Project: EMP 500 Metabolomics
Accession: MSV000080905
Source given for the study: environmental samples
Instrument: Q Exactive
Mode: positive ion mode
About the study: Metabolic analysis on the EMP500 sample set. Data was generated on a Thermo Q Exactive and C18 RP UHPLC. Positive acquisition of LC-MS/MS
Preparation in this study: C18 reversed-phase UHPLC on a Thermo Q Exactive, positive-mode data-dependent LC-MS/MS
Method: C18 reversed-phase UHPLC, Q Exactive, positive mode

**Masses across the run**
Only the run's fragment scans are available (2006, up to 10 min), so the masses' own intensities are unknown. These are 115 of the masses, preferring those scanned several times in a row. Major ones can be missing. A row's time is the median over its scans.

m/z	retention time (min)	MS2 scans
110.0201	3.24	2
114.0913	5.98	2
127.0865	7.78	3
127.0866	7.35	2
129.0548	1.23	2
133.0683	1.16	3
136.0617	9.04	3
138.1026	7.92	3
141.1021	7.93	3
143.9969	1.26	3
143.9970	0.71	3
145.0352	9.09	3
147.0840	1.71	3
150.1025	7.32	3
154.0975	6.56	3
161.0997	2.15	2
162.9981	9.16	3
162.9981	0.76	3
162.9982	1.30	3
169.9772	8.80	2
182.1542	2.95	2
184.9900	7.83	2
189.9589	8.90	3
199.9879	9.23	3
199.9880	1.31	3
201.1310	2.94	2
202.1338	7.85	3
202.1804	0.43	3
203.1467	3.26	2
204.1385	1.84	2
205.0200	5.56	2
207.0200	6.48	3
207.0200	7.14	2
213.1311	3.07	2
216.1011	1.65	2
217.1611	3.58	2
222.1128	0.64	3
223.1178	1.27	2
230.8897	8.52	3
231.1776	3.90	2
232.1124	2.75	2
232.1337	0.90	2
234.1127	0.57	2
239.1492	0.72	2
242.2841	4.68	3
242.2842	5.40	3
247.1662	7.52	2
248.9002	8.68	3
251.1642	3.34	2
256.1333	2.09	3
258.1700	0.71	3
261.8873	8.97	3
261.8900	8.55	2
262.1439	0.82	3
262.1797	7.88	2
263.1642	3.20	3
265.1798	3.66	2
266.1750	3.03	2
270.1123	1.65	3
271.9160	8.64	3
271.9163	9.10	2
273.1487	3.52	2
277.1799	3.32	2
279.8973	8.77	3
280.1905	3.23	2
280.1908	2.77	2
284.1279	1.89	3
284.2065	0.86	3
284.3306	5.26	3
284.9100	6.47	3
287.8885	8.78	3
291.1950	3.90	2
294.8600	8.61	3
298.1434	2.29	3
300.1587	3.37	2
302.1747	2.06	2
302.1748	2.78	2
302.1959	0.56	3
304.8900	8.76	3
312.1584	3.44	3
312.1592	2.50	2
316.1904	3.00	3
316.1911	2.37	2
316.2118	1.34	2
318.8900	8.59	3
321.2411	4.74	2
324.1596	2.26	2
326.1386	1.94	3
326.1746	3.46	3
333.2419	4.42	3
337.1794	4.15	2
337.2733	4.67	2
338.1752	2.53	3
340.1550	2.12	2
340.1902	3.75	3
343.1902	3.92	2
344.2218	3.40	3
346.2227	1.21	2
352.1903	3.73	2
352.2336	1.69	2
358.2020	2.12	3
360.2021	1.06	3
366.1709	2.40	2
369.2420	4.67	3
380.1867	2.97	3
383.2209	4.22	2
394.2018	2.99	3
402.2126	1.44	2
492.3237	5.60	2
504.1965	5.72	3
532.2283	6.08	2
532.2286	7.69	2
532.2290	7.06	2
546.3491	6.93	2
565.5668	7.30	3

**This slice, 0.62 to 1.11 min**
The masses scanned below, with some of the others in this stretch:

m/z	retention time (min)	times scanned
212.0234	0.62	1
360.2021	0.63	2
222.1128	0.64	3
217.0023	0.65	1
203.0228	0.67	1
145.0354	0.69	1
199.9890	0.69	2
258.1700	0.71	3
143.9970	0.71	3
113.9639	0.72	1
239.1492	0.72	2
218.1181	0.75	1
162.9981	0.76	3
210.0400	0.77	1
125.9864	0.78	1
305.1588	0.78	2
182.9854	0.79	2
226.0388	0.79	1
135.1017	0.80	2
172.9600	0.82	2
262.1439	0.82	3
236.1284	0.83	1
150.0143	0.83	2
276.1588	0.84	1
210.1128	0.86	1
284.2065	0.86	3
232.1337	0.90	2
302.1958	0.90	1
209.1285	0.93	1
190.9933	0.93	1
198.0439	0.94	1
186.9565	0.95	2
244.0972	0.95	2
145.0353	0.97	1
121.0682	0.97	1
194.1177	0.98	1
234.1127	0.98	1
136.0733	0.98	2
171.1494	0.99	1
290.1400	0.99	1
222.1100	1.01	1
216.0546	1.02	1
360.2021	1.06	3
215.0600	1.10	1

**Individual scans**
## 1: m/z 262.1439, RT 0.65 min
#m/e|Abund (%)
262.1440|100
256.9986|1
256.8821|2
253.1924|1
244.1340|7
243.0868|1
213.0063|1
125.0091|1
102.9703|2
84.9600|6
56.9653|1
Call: Ion formula probably C15H20NO3+.

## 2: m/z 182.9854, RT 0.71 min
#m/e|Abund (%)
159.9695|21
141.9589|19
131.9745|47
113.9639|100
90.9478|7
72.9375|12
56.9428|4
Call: Reads as inorganic or metal-containing ion.

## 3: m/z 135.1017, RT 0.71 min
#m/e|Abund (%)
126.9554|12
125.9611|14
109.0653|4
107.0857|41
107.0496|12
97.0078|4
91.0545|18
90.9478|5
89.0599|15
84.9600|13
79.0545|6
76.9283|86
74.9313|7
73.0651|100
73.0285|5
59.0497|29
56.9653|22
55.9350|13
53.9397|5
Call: [M+H]+ of C6H14O3; best candidate, uncertain: 2-(2-Ethoxyethoxy)ethanol, CCOCCOCCO. Some main peaks are unassigned, so the spectrum may be mixed.

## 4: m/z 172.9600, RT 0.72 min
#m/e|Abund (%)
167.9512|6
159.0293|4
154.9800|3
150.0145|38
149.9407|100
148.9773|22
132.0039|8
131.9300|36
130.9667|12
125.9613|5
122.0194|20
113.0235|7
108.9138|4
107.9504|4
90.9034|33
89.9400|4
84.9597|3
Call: Reads as inorganic or metal-containing ion.

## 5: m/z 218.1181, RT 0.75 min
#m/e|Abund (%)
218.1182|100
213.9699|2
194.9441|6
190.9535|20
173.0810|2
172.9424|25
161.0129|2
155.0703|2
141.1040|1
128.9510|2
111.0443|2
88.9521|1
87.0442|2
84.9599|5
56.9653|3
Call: Ion formula probably C13H16NO2+. This ion alone may not settle the call.

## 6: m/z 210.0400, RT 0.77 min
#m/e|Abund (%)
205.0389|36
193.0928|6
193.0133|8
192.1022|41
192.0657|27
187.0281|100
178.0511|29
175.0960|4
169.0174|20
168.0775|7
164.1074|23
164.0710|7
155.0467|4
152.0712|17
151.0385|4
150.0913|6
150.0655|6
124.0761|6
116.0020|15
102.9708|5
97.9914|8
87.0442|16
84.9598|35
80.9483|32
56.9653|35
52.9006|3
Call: No annotation.

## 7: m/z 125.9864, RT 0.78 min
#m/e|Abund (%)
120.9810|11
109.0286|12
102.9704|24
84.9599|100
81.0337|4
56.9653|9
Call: Probably not a sample metabolite as such: calcium adduct ion, CaC3H4NO2+.

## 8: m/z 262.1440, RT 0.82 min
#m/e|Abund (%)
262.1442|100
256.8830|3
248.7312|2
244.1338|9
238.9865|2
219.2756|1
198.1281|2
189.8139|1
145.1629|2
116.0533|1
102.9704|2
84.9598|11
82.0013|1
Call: Ion formula probably C15H20NO3+. A better scan would help confirm this.

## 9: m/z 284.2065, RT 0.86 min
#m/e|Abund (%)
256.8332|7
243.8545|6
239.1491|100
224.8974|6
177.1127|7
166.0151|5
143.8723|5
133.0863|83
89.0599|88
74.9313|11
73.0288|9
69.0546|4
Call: Likely formula C12H26O6 ([M+NH4]+, ion C12H30NO6+).
Assigned peaks:
  73.0288 = C3H5O2+
  89.0599 = C4H9O2+
  133.0863 = C6H13O3+
  239.1491 = C10H23O6+ loss of C2H7N
Candidates for C12H26O6 [M+NH4]+, with the chance of each:
  3,6,9,12,15-Pentaoxaheptadecan-1-ol, CCOCCOCCOCCOCCOCCO: 54%
  not listed: 46%

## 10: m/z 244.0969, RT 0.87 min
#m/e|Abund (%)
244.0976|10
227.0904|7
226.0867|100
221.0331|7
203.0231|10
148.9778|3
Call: Ion formula probably C14H14NO3+. This spectrum alone may not be enough to confirm it.
Assigned peaks:
  226.0867 = C14H12NO2+ loss of H2O
  244.0976 = C14H14NO3+ precursor

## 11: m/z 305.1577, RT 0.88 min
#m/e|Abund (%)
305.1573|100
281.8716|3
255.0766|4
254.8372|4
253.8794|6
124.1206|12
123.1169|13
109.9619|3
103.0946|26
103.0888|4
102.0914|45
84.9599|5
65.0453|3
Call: Ion formula probably C12H26NaO7+. This ion alone may not settle the call.

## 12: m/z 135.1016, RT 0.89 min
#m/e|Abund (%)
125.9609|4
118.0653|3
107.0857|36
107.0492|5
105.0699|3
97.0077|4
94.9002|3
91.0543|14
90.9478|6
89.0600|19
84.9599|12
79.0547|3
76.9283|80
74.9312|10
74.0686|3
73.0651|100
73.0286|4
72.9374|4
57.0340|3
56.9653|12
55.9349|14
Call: [M+H]+ of C6H14O3; best candidate, uncertain: 2-(2-Ethoxyethoxy)ethanol, CCOCCOCCO. Some main peaks are unassigned, so the spectrum may be mixed.

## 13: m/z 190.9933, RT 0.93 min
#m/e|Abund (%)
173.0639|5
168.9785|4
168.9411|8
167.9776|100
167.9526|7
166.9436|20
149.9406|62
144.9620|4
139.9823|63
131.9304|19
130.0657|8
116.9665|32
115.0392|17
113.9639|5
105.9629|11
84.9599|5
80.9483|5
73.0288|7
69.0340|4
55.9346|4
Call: Reads as inorganic or metal-containing ion.

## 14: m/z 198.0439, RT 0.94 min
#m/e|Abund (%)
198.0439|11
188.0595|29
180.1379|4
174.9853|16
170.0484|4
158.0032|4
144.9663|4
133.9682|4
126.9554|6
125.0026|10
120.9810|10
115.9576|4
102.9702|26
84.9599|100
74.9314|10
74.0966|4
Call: Probably not a sample metabolite as such: calcium adduct ion, CaC7H12NO3+.

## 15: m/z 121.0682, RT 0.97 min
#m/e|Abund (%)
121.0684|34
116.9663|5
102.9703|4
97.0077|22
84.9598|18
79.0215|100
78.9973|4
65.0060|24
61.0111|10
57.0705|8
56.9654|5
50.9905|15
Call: Likely formula C5H12OS ([M+H]+, ion C5H13OS+).
Assigned peaks:
  50.9905 = H3OS+ loss of C5H10
  57.0705 = C4H9+ loss of CH4OS
  61.0111 = C2H5S+ loss of C3H8O
  65.0060 = CH5OS+ loss of C4H8
  79.0215 = C2H7OS+ loss of C3H6
  121.0684 = C5H13OS+ precursor

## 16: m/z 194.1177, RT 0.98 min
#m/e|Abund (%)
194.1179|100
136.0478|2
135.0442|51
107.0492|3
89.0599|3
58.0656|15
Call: Likely formula C11H16NO2 ([M]+, ion C11H16NO2+).
Assigned peaks:
  58.0656 = C3H8N+ loss of C8H8O2
  107.0492 = C7H7O+ loss of C4H9NO
  135.0442 = C8H7O2+ loss of C3H9N
  194.1179 = C11H16NO2+ precursor
Candidates for C11H16NO2 [M]+, with the chance of each:
  (4-carboxyphenyl)methyl-trimethylazanium, C[N+](C)(C)Cc1ccc(C(=O)O)cc1: 57%
  (3-carboxyphenyl)methyl-trimethylazanium, C[N+](C)(C)Cc1cccc(C(=O)O)c1: 6%
  not listed: 37%

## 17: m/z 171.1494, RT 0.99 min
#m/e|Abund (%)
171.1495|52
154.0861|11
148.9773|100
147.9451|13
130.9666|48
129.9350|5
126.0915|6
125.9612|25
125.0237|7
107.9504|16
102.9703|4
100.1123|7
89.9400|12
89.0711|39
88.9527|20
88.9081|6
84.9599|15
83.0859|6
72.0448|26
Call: Ion formula probably C9H19N2O+. Some main peaks are unassigned, so the spectrum may be mixed.

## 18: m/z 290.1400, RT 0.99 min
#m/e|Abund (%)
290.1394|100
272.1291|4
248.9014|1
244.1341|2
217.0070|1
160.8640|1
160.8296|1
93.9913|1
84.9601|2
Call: Losses from the precursor: H2O to 272.1291, CH2O2 to 244.1341.

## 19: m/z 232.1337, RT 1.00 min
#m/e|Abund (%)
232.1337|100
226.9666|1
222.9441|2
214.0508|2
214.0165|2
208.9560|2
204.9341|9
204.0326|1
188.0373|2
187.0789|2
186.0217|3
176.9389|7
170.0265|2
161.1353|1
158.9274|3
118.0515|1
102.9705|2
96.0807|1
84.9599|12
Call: Ion formula probably C14H18NO2+. This ion alone may not settle the call.

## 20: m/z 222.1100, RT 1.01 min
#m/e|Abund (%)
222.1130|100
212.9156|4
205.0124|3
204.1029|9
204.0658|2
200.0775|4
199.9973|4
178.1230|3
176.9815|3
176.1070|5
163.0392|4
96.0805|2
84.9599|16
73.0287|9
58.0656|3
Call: By mass alone: 96.0805 C6H10N+, 73.0287 C3H5O2+, 58.0656 C3H8N+.

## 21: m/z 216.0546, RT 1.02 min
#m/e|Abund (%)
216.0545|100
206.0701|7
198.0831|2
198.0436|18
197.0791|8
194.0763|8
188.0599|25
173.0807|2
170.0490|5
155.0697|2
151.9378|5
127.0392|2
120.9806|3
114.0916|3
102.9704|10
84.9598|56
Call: Probably not a sample metabolite as such: calcium adduct ion, CaC7H14NO4+.

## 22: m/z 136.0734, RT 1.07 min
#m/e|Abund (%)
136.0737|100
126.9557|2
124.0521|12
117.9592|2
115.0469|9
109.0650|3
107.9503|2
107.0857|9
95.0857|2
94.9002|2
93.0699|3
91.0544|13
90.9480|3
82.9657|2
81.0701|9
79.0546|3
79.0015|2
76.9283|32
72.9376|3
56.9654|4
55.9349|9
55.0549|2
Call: Ion formula C6H11NNaO+; adduct and structure open. This ion alone may not settle the call.

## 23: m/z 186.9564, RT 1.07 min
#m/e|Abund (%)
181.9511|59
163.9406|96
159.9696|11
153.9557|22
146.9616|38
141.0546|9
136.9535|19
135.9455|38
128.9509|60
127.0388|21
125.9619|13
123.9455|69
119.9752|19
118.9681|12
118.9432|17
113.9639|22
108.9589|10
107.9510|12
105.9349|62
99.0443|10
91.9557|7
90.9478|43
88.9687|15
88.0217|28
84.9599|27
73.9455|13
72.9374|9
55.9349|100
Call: Reads as inorganic or metal-containing ion.

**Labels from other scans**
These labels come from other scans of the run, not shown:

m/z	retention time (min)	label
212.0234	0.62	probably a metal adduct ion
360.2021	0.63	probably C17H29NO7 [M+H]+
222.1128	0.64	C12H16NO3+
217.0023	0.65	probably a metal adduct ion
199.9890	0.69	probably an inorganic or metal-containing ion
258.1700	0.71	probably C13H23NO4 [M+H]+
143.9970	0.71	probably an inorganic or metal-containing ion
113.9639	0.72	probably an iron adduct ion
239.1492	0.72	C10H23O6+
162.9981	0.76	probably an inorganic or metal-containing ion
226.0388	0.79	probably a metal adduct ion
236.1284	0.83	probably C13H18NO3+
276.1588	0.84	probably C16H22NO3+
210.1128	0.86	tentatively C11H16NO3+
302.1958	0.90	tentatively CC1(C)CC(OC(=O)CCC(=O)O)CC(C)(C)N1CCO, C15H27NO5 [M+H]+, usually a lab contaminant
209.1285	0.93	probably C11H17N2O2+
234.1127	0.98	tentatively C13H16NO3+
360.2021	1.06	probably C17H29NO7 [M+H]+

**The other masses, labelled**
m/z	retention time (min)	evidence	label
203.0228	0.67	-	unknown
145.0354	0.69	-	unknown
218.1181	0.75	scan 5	tentatively C13H16NO2+
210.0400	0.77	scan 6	unknown
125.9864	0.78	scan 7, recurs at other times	probably a calcium adduct ion (perhaps background, or a peak's tail)
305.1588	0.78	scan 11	tentatively C12H26NaO7+
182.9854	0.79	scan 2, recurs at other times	probably an inorganic or metal-containing ion (perhaps background, or a peak's tail)
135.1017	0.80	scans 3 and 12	tentatively 2-(2-Ethoxyethoxy)ethanol, C6H14O3 [M+H]+ (the spectrum may be mixed), usually a lab contaminant
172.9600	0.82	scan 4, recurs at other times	probably an inorganic or metal-containing ion (perhaps background, or a peak's tail)
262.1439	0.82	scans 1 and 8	tentatively C15H20NO3+
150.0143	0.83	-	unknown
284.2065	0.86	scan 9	probably C12H26O6 [M+NH4]+
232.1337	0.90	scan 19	tentatively C14H18NO2+
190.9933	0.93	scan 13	probably an inorganic or metal-containing ion
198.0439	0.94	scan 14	probably a calcium adduct ion
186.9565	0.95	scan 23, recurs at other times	probably an inorganic or metal-containing ion (perhaps background, or a peak's tail)
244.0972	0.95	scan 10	tentatively C14H14NO3+
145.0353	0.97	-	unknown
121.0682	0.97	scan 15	probably C5H12OS [M+H]+
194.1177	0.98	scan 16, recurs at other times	probably C11H16NO2 [M]+ (perhaps background, or a peak's tail)
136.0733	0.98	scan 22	probably C6H11NNaO+
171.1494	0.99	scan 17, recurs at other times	tentatively C9H19N2O+ (the spectrum may be mixed) (perhaps background, or a peak's tail)
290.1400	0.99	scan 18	unknown
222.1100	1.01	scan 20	unknown
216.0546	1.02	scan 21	probably a calcium adduct ion
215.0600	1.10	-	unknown